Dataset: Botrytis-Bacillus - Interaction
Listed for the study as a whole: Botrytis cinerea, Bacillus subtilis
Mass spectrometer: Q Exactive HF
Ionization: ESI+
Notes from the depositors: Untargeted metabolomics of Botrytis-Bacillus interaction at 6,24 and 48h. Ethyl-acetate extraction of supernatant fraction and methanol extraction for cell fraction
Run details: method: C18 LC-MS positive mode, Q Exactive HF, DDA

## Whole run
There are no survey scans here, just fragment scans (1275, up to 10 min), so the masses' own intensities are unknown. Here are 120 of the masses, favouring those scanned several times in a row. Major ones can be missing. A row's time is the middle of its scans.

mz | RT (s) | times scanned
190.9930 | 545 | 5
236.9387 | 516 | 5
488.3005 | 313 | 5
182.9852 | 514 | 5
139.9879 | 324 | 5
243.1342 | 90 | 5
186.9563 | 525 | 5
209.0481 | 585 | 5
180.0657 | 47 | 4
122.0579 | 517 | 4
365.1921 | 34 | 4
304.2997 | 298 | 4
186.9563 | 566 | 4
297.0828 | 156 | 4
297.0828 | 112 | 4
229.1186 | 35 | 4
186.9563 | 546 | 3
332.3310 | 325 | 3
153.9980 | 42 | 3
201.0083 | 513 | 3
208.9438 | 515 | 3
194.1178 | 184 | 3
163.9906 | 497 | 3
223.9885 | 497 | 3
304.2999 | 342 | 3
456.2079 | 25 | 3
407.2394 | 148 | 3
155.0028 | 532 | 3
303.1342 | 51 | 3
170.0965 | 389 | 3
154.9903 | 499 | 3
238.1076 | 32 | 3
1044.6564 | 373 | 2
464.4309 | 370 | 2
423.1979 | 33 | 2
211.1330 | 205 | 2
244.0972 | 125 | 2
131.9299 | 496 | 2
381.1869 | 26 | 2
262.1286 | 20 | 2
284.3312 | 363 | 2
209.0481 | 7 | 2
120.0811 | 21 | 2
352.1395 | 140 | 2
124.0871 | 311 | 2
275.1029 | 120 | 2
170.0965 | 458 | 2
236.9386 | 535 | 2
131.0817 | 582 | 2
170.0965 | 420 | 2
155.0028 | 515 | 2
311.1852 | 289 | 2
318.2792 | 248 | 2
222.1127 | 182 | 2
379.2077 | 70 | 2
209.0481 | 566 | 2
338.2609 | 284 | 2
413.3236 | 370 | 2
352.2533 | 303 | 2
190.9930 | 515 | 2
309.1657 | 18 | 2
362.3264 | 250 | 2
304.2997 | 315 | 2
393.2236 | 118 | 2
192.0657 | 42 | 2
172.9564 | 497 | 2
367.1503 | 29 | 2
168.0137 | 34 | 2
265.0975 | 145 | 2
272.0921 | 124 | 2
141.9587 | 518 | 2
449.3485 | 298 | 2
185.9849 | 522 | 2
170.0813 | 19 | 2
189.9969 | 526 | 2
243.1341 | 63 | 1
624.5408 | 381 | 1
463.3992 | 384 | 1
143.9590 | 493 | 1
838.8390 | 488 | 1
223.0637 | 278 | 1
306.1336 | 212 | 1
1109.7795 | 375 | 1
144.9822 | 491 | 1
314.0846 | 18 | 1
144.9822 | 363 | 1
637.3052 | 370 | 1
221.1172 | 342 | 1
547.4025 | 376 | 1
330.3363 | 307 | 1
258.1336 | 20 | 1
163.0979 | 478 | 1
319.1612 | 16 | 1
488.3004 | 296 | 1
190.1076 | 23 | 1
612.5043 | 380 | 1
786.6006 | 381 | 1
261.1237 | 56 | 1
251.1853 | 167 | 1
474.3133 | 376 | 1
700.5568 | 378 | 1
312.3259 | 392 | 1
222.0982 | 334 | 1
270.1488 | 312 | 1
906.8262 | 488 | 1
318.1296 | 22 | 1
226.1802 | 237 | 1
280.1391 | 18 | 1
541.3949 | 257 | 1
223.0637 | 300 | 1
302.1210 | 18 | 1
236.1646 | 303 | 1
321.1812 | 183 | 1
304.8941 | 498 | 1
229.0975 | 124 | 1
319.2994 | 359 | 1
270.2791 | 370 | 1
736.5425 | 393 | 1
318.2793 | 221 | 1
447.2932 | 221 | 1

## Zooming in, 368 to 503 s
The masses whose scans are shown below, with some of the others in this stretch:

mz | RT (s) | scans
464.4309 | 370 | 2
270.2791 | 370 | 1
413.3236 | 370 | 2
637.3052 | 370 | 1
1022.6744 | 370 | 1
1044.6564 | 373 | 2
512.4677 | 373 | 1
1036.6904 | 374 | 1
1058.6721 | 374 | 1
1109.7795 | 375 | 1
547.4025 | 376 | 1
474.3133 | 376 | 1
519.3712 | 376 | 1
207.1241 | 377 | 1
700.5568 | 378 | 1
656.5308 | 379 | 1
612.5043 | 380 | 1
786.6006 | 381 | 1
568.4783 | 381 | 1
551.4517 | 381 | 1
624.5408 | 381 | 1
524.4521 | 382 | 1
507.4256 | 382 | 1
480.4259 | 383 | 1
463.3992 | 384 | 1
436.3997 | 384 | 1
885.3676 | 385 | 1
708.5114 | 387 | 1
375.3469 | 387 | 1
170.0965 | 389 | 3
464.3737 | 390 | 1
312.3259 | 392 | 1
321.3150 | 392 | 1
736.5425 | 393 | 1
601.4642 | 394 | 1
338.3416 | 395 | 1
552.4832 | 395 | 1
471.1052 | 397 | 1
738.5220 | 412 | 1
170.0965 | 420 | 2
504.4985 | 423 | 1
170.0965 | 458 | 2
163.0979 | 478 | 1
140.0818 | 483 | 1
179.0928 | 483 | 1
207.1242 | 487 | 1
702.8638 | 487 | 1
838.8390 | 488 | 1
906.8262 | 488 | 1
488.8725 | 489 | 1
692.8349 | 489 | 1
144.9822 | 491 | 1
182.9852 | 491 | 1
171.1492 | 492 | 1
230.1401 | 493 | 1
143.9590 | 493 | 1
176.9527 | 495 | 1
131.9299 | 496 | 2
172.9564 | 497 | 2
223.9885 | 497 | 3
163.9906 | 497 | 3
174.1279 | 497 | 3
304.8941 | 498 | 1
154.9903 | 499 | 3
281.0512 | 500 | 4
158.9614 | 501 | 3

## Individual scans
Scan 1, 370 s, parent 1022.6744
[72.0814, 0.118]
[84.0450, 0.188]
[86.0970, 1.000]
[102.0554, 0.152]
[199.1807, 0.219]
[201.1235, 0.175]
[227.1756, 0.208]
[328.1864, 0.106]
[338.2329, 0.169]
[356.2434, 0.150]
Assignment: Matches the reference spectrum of Surfactin B. Formula C52H91N7O13, ion [M+H]+, structure CC(C)CCCCCCCCC1CC(=O)NC(CCC(=O)O)C(=O)NC(CC(C)C)C(=O)NC(CC(C)C)C(=O)NC(C(C)C)C(=O)NC(CC(=O)O)C(=O)NC(CC(C)C)C(=O)NC(CC(C)C)C(=O)O1. Branching and double-bond position are not determined by this spectrum.
Fragment ions:
- 84.0450 = C4H6NO+
- 86.0970 = C5H12N+
- 102.0554 = C4H8NO2+
- 199.1807 = C11H23N2O+
- 201.1235 = C9H17N2O3+
- 227.1756 = C12H23N2O2+
- 338.2329 = C19H32NO4+
- 356.2434 = C19H34NO5+

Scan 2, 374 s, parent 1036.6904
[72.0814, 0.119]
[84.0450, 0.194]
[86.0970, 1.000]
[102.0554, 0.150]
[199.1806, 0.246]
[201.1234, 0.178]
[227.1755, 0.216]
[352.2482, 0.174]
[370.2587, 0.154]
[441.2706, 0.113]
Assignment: Ion C53H94N7O13+, likely [M+H]+ of C53H93N7O13; structure open. Likely class: Peptidomimetics.
Fragment ions:
- 72.0814 = C4H10N+
- 84.0450 = C4H6NO+
- 86.0970 = C5H12N+
- 102.0554 = C4H8NO2+
- 199.1806 = C11H23N2O+
- 201.1234 = C9H17N2O3+
- 227.1755 = C12H23N2O2+
- 352.2482 = C20H34NO4+
- 370.2587 = C20H36NO5+

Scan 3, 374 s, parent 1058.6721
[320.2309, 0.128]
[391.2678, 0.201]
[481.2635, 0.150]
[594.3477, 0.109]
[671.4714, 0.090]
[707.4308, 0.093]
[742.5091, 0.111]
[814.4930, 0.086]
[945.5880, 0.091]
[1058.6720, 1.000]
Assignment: Comes out with scan 2, and the two masses fit one molecule, C53H93N7O13, as [M+H]+ there and [M+Na]+ here. That would make the ion C53H93N7NaO13+.
Fragment ions:
- 945.5880 = C47H82N6NaO12+
- 1058.6720 = C53H93N7NaO13+ (precursor)

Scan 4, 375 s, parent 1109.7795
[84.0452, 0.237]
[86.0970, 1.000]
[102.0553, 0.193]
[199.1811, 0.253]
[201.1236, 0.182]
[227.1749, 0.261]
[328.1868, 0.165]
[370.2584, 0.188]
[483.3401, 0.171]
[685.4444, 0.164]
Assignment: Ion C57H105N8O13+, likely [M+NH4]+ of C57H101N7O13; structure open.
Fragment ions:
- 84.0452 = C4H6NO+
- 86.0970 = C5H12N+
- 102.0553 = C4H8NO2+
- 199.1811 = C11H23N2O+
- 201.1236 = C9H17N2O3+
- 328.1868 = C15H26N3O5+
- 685.4444 = C39H61N2O8+

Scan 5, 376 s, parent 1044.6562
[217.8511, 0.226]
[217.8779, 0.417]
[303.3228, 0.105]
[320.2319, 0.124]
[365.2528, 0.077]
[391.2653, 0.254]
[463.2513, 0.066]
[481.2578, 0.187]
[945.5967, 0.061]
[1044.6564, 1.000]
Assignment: Appears at about the same time as scan 1, and the two masses fit one molecule, C52H91N7O13, as [M+H]+ there and [M+Na]+ here. That would make the ion C52H91N7NaO13+.
Fragment ions:
- 303.3228 = C15H39N6+
- 320.2319 = C16H31N3NaO2+
- 1044.6564 = C52H91N7NaO13+ (precursor)
Candidates for C52H91N7O13 [M+Na]+, with the chance of each:
- Surfactin B, CC(C)CCCCCCCCC1CC(=O)NC(CCC(=O)O)C(=O)NC(CC(C)C)C(=O)NC(CC(C)C)C(=O)NC(C(C)C)C(=O)NC(CC(=O)O)C(=O)NC(CC(C)C)C(=O)NC(CC(C)C)C(=O)O1: 0.22
- Surfactin, CCCCCCCCCCCC1CC(=O)NC(CCC(=O)O)C(=O)NC(CC(C)C)C(=O)NC(CC(C)C)C(=O)NC(C(C)C)C(=O)NC(CC(=O)O)C(=O)NC(CC(C)C)C(=O)NC(CC(C)C)C(=O)O1: 0.22
- none of these: 0.56

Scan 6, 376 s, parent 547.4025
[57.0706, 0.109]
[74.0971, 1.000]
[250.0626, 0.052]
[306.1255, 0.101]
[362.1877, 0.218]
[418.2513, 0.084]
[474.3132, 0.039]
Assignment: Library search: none. Tentative formulas, best first: C32H56N2O3P+ 0.11. Fragments with one fitting formula: 74.0971 C4H12N+, 57.0706 C4H9+.

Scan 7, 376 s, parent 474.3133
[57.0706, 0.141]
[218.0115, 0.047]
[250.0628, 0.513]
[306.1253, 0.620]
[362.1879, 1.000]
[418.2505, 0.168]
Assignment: Ion formula probably C28H45NO3P+. Likely class: Benzene and substituted derivatives.
Fragment ions:
- 57.0706 = C4H9+
- 250.0628 = C12H13NO3P+
- 306.1253 = C16H21NO3P+
- 362.1879 = C20H29NO3P+
- 418.2505 = C24H37NO3P+ (loss of C4H8)
Candidates for C28H44NO3P [M+H]+, with the chance of each:
- CC(C)(C)c1ccc(OP(N)(=O)Oc2ccc(C(C)(C)C)cc2C(C)(C)C)c(C(C)(C)C)c1 (in silico): 0.18
- none of these: 0.82

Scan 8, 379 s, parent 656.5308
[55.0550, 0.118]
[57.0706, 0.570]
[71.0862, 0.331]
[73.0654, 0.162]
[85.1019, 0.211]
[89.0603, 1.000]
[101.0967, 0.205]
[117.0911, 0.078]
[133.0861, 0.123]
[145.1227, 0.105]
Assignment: [M+NH4]+ of C34H70O10; probably CCCCCCCCCCCCCCCCOCCOCCOCCOCCOCCOCCOCCOCCOCCO or a near isomer.
Fragment ions:
- 55.0550 = C4H7+
- 57.0706 = C4H9+
- 71.0862 = C5H11+
- 73.0654 = C4H9O+
- 85.1019 = C6H13+
- 101.0967 = C6H13O+
- 117.0911 = C6H13O2+
- 145.1227 = C8H17O2+

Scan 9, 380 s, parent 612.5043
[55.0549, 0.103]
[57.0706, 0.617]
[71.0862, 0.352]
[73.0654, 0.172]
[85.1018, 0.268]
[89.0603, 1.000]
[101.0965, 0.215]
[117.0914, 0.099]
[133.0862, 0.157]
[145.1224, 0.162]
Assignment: Tentatively CCCCCCCCCCCCOCCOCCOCCOCCOCCOCCOCCOCCOCCCC or a related isomer (C32H66O9, [M+NH4]+).
Fragment ions:
- 55.0549 = C4H7+
- 57.0706 = C4H9+
- 71.0862 = C5H11+
- 73.0654 = C4H9O+
- 85.1018 = C6H13+
- 101.0965 = C6H13O+
- 117.0914 = C6H13O2+
- 145.1224 = C8H17O2+

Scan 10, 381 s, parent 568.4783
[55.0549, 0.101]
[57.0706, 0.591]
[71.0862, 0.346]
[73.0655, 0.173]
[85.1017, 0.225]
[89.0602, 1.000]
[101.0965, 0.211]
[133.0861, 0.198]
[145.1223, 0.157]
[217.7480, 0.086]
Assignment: Tentatively CCCCCCCCCCCCOCCOCCOCCOCCOCCOCCOCCOCCCC or a related isomer (C30H62O8, [M+NH4]+).
Fragment ions:
- 55.0549 = C4H7+
- 57.0706 = C4H9+
- 71.0862 = C5H11+
- 73.0655 = C4H9O+
- 85.1017 = C6H13+
- 101.0965 = C6H13O+
- 145.1223 = C8H17O2+

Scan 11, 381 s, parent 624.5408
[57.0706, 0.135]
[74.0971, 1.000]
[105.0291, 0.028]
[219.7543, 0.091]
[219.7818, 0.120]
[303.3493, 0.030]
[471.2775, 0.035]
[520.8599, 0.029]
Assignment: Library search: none. No formula scored well. Fragments with one fitting formula: 74.0971 C4H12N+, 57.0706 C4H9+.

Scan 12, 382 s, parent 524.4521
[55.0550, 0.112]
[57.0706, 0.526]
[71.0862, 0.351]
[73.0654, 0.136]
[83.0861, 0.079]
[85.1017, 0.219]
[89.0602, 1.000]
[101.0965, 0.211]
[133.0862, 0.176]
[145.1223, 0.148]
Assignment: [M+NH4]+ of C28H58O7; probably CCCCCCCCCCCCOCCOCCOCCOCCOCCOCCOCCCC or a near isomer. Likely class: Organooxygen compounds.
Fragment ions:
- 55.0550 = C4H7+
- 57.0706 = C4H9+
- 71.0862 = C5H11+
- 73.0654 = C4H9O+
- 83.0861 = C6H11+
- 85.1017 = C6H13+
- 101.0965 = C6H13O+
- 145.1223 = C8H17O2+

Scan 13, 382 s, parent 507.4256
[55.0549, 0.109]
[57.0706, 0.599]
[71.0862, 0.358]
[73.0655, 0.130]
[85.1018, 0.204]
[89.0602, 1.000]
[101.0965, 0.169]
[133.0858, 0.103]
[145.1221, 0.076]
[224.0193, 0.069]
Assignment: Appears at about the same time as scan 12, and the two masses fit one molecule, C28H58O7, as [M+NH4]+ there and [M+H]+ here. Tentatively CCCCCCCCCCCCOCCOCCOCCOCCOCCOCCOCCCC or a related isomer (C28H58O7, [M+H]+).
Fragment ions:
- 55.0549 = C4H7+
- 57.0706 = C4H9+
- 71.0862 = C5H11+
- 73.0655 = C4H9O+
- 85.1018 = C6H13+
- 101.0965 = C6H13O+
- 145.1221 = C8H17O2+

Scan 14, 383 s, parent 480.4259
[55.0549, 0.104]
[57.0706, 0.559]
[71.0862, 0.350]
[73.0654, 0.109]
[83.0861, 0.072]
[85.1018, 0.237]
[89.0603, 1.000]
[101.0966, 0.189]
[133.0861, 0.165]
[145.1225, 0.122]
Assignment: Tentatively CCCCCCCCCCCCOCCOCCOCCOCCOCCOCCCC or a related isomer (C26H54O6, [M+NH4]+). Likely class: Organooxygen compounds.
Fragment ions:
- 55.0549 = C4H7+
- 57.0706 = C4H9+
- 71.0862 = C5H11+
- 73.0654 = C4H9O+
- 83.0861 = C6H11+
- 85.1018 = C6H13+
- 101.0966 = C6H13O+
- 145.1225 = C8H17O2+

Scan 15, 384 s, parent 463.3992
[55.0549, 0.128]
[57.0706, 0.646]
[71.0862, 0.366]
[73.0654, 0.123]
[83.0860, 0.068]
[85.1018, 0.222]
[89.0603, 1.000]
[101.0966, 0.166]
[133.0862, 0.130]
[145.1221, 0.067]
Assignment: Elutes with scan 14, and together they fit one molecule, C26H54O6, as [M+NH4]+ there and [M+H]+ here. Tentatively CCCCCCCCCCCCOCCOCCOCCOCCOCCOCCCC or a related isomer (C26H54O6, [M+H]+).
Fragment ions:
- 55.0549 = C4H7+
- 57.0706 = C4H9+
- 71.0862 = C5H11+
- 73.0654 = C4H9O+
- 83.0860 = C6H11+
- 85.1018 = C6H13+
- 101.0966 = C6H13O+
- 145.1221 = C8H17O2+

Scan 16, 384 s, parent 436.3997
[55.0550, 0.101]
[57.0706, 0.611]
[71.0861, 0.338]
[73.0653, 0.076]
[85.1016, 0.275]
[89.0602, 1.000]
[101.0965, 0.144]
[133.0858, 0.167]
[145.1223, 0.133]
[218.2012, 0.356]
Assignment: Tentatively 1-[2-[2-[2-(2-butoxyethoxy)ethoxy]ethoxy]ethoxy]dodecane, CCCCCCCCCCCCOCCOCCOCCOCCOCCCC or a related isomer (C24H50O5, [M+NH4]+).
Fragment ions:
- 55.0550 = C4H7+
- 57.0706 = C4H9+
- 71.0861 = C5H11+
- 73.0653 = C4H9O+
- 85.1016 = C6H13+
- 101.0965 = C6H13O+
- 145.1223 = C8H17O2+

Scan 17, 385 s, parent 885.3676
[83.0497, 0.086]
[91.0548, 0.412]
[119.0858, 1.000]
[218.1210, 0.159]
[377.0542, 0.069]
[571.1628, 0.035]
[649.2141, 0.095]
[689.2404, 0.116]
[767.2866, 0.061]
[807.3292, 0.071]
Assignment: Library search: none. No formula scored well. Fragments with one fitting formula: 119.0858 C9H11+, 91.0548 C7H7+, 83.0497 C5H7O+. Commonly read as 91.0548 (benzyl or tropylium), though other structures fit.

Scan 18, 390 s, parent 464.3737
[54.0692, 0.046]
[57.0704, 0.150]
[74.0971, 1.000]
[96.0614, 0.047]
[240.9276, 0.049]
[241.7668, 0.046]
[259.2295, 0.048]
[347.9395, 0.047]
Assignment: Ion formula probably C28H50NO4+.
Fragment ions:
- 57.0704 = C4H9+
- 74.0971 = C4H12N+

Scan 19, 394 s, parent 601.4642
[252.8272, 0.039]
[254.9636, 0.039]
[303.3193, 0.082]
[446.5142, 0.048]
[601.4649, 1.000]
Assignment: Ion formula probably C32H66NaO8+. Another ion of the same compound would help confirm this.

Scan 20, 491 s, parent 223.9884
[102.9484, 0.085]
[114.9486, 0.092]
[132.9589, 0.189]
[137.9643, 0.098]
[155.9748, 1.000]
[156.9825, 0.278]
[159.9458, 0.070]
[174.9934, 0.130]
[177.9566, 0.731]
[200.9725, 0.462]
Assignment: Reads as inorganic or metal-containing ion.

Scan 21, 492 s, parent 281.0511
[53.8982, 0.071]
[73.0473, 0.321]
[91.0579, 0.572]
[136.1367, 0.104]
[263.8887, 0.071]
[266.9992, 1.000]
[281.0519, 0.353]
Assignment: Reads as siloxane background ion.

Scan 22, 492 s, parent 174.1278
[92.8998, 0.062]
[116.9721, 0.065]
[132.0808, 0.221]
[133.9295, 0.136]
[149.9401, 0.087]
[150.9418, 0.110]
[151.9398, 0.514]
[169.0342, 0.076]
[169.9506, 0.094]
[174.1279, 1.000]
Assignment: Ion formula C12H16N+; adduct and structure open.

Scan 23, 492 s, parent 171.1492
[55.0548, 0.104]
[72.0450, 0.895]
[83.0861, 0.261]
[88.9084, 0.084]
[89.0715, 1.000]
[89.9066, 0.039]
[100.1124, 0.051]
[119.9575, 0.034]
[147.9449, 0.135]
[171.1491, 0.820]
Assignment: [M+H]+ of C9H18N2O, probably 3-Cyclohexyl-1,1-dimethylurea, CN(C)C(=O)NC1CCCCC1.
Fragment ions:
- 55.0548 = C4H7+
- 72.0450 = C3H6NO+ (loss of C6H13N)
- 83.0861 = C6H11+ (piece *C1CCCCC1)
- 89.0715 = C3H9N2O+ (loss of C6H10)
- 100.1124 = C6H14N+ (piece *NC1CCCCC1)
- 171.1491 = C9H19N2O+ (precursor)
Candidates for C9H18N2O [M+H]+, with the chance of each:
- 3-Cyclohexyl-1,1-dimethylurea, CN(C)C(=O)NC1CCCCC1: 0.71
- none of these: 0.29

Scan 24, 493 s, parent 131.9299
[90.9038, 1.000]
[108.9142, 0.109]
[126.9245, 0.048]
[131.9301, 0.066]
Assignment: Reads as inorganic or metal-containing ion.

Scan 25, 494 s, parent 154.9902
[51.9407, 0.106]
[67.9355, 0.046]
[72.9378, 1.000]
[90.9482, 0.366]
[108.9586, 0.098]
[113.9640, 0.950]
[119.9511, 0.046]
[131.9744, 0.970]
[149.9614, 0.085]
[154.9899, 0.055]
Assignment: Reads as inorganic or metal-containing ion.

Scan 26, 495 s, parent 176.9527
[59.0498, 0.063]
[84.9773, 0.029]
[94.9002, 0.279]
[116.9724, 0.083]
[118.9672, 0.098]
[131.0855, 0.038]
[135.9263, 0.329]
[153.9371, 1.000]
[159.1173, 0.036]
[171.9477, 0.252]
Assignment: Reads as inorganic or metal-containing ion.

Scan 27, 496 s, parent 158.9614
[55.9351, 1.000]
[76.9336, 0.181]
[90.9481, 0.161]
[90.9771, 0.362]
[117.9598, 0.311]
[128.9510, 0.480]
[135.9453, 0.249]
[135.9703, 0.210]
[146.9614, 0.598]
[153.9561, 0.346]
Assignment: Reads as salt cluster ion.

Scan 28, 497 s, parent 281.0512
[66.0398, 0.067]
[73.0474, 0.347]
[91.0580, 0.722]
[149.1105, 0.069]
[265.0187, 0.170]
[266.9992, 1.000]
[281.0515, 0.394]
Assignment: Reads as siloxane background ion.

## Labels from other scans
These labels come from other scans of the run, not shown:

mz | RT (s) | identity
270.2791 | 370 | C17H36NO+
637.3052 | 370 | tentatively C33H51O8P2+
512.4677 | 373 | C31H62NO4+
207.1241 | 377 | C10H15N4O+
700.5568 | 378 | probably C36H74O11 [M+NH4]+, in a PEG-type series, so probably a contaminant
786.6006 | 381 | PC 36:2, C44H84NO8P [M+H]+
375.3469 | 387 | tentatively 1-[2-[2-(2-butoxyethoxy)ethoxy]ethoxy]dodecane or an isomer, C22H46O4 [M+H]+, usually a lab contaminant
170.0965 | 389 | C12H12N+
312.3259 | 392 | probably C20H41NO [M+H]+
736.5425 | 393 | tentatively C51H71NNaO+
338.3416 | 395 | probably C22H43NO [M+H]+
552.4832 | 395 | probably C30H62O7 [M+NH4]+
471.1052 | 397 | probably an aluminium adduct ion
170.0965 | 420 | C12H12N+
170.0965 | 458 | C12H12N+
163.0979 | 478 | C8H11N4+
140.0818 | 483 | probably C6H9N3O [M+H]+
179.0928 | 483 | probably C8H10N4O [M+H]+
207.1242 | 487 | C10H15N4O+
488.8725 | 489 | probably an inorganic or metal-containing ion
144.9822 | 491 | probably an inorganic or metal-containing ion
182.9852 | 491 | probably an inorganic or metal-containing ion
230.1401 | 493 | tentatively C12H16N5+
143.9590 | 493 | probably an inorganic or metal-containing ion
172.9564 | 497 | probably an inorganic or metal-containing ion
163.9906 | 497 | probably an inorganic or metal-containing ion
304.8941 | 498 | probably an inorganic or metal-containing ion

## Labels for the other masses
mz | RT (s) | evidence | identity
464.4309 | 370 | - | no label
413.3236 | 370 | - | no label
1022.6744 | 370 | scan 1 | putatively Surfactin B or an isomer, C52H91N7O13 [M+H]+
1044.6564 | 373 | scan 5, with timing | probably [M+Na]+ of the molecule that gives 1022.6744 (putatively Surfactin B or an isomer)
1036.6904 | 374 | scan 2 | probably C53H93N7O13 [M+H]+
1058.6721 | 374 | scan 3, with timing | probably [M+Na]+ of the molecule that gives 1036.6904 (C53H93N7O13)
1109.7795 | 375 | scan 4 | probably C57H101N7O13 [M+NH4]+
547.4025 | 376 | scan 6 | no label
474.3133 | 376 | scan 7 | tentatively C28H45NO3P+
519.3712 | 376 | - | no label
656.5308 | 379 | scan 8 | likely CCCCCCCCCCCCCCCCOCCOCCOCCOCCOCCOCCOCCOCCOCCO or an isomer, C34H70O10 [M+NH4]+, usually a lab contaminant
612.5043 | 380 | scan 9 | tentatively CCCCCCCCCCCCOCCOCCOCCOCCOCCOCCOCCOCCOCCCC or an isomer, C32H66O9 [M+NH4]+, usually a lab contaminant
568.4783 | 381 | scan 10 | tentatively CCCCCCCCCCCCOCCOCCOCCOCCOCCOCCOCCOCCCC or an isomer, C30H62O8 [M+NH4]+, usually a lab contaminant
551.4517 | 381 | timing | probably [M+H]+ of the molecule that gives 568.4783 (tentatively CCCCCCCCCCCCOCCOCCOCCOCCOCCOCCOCCOCCCC or an isomer), usually a lab contaminant
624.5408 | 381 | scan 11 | no label
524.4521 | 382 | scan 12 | likely CCCCCCCCCCCCOCCOCCOCCOCCOCCOCCOCCCC or an isomer, C28H58O7 [M+NH4]+, usually a lab contaminant
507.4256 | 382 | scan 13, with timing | probably [M+H]+ of the molecule that gives 524.4521 (likely CCCCCCCCCCCCOCCOCCOCCOCCOCCOCCOCCCC or an isomer), usually a lab contaminant
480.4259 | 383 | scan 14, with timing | probably [M+NH4]+ of the molecule that gives 463.3992 (tentatively CCCCCCCCCCCCOCCOCCOCCOCCOCCOCCCC or an isomer), usually a lab contaminant
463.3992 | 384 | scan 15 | tentatively CCCCCCCCCCCCOCCOCCOCCOCCOCCOCCCC or an isomer, C26H54O6 [M+H]+, usually a lab contaminant
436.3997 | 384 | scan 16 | tentatively 1-[2-[2-[2-(2-butoxyethoxy)ethoxy]ethoxy]ethoxy]dodecane or an isomer, C24H50O5 [M+NH4]+, usually a lab contaminant
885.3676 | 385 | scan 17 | no label
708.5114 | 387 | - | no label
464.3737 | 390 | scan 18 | tentatively C28H50NO4+
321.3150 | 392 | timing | probably [M+H-NH3]+ of the molecule that gives 338.3416 (C22H43NO)
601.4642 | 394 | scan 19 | tentatively C32H66NaO8+
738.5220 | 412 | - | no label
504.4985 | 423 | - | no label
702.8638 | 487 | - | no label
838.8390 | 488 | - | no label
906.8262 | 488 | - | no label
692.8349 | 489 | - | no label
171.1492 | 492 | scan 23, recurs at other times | likely 3-Cyclohexyl-1,1-dimethylurea, C9H18N2O [M+H]+ (perhaps background, or a peak's tail)
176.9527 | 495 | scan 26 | probably an inorganic or metal-containing ion
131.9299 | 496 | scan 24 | probably an inorganic or metal-containing ion
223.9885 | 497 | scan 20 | probably an inorganic or metal-containing ion
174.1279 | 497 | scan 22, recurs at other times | probably C12H16N+ (perhaps background, or a peak's tail)
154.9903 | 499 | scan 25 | probably an inorganic or metal-containing ion
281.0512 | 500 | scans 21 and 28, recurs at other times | probably a siloxane background ion (perhaps background, or a peak's tail)
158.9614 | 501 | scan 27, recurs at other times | probably a salt cluster ion (perhaps background, or a peak's tail)

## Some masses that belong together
- At 370 s, 2 masses probably come from one molecule, putatively Surfactin B or an isomer (C52H91N7O13): 1022.6744 [M+H]+ and 1044.6564 [M+Na]+.
- At 374 s, 2 masses probably come from one molecule, C53H93N7O13: 1036.6904 [M+H]+ and 1058.6721 [M+Na]+.
- At 381 s, 2 masses probably come from one molecule, tentatively CCCCCCCCCCCCOCCOCCOCCOCCOCCOCCOCCOCCCC or an isomer (C30H62O8), usually a lab contaminant: 568.4783 [M+NH4]+ and 551.4517 [M+H]+.
- At 382 s, 2 masses probably come from one molecule, likely CCCCCCCCCCCCOCCOCCOCCOCCOCCOCCOCCCC or an isomer (C28H58O7), usually a lab contaminant: 524.4521 [M+NH4]+ and 507.4256 [M+H]+.
- At 384 s, 2 masses probably come from one molecule, tentatively CCCCCCCCCCCCOCCOCCOCCOCCOCCOCCCC or an isomer (C26H54O6), usually a lab contaminant: 463.3992 [M+H]+ and 480.4259 [M+NH4]+.
- At 395 s, 2 masses probably come from one molecule, C22H43NO: 338.3416 [M+H]+ and 321.3150 [M+H-NH3]+.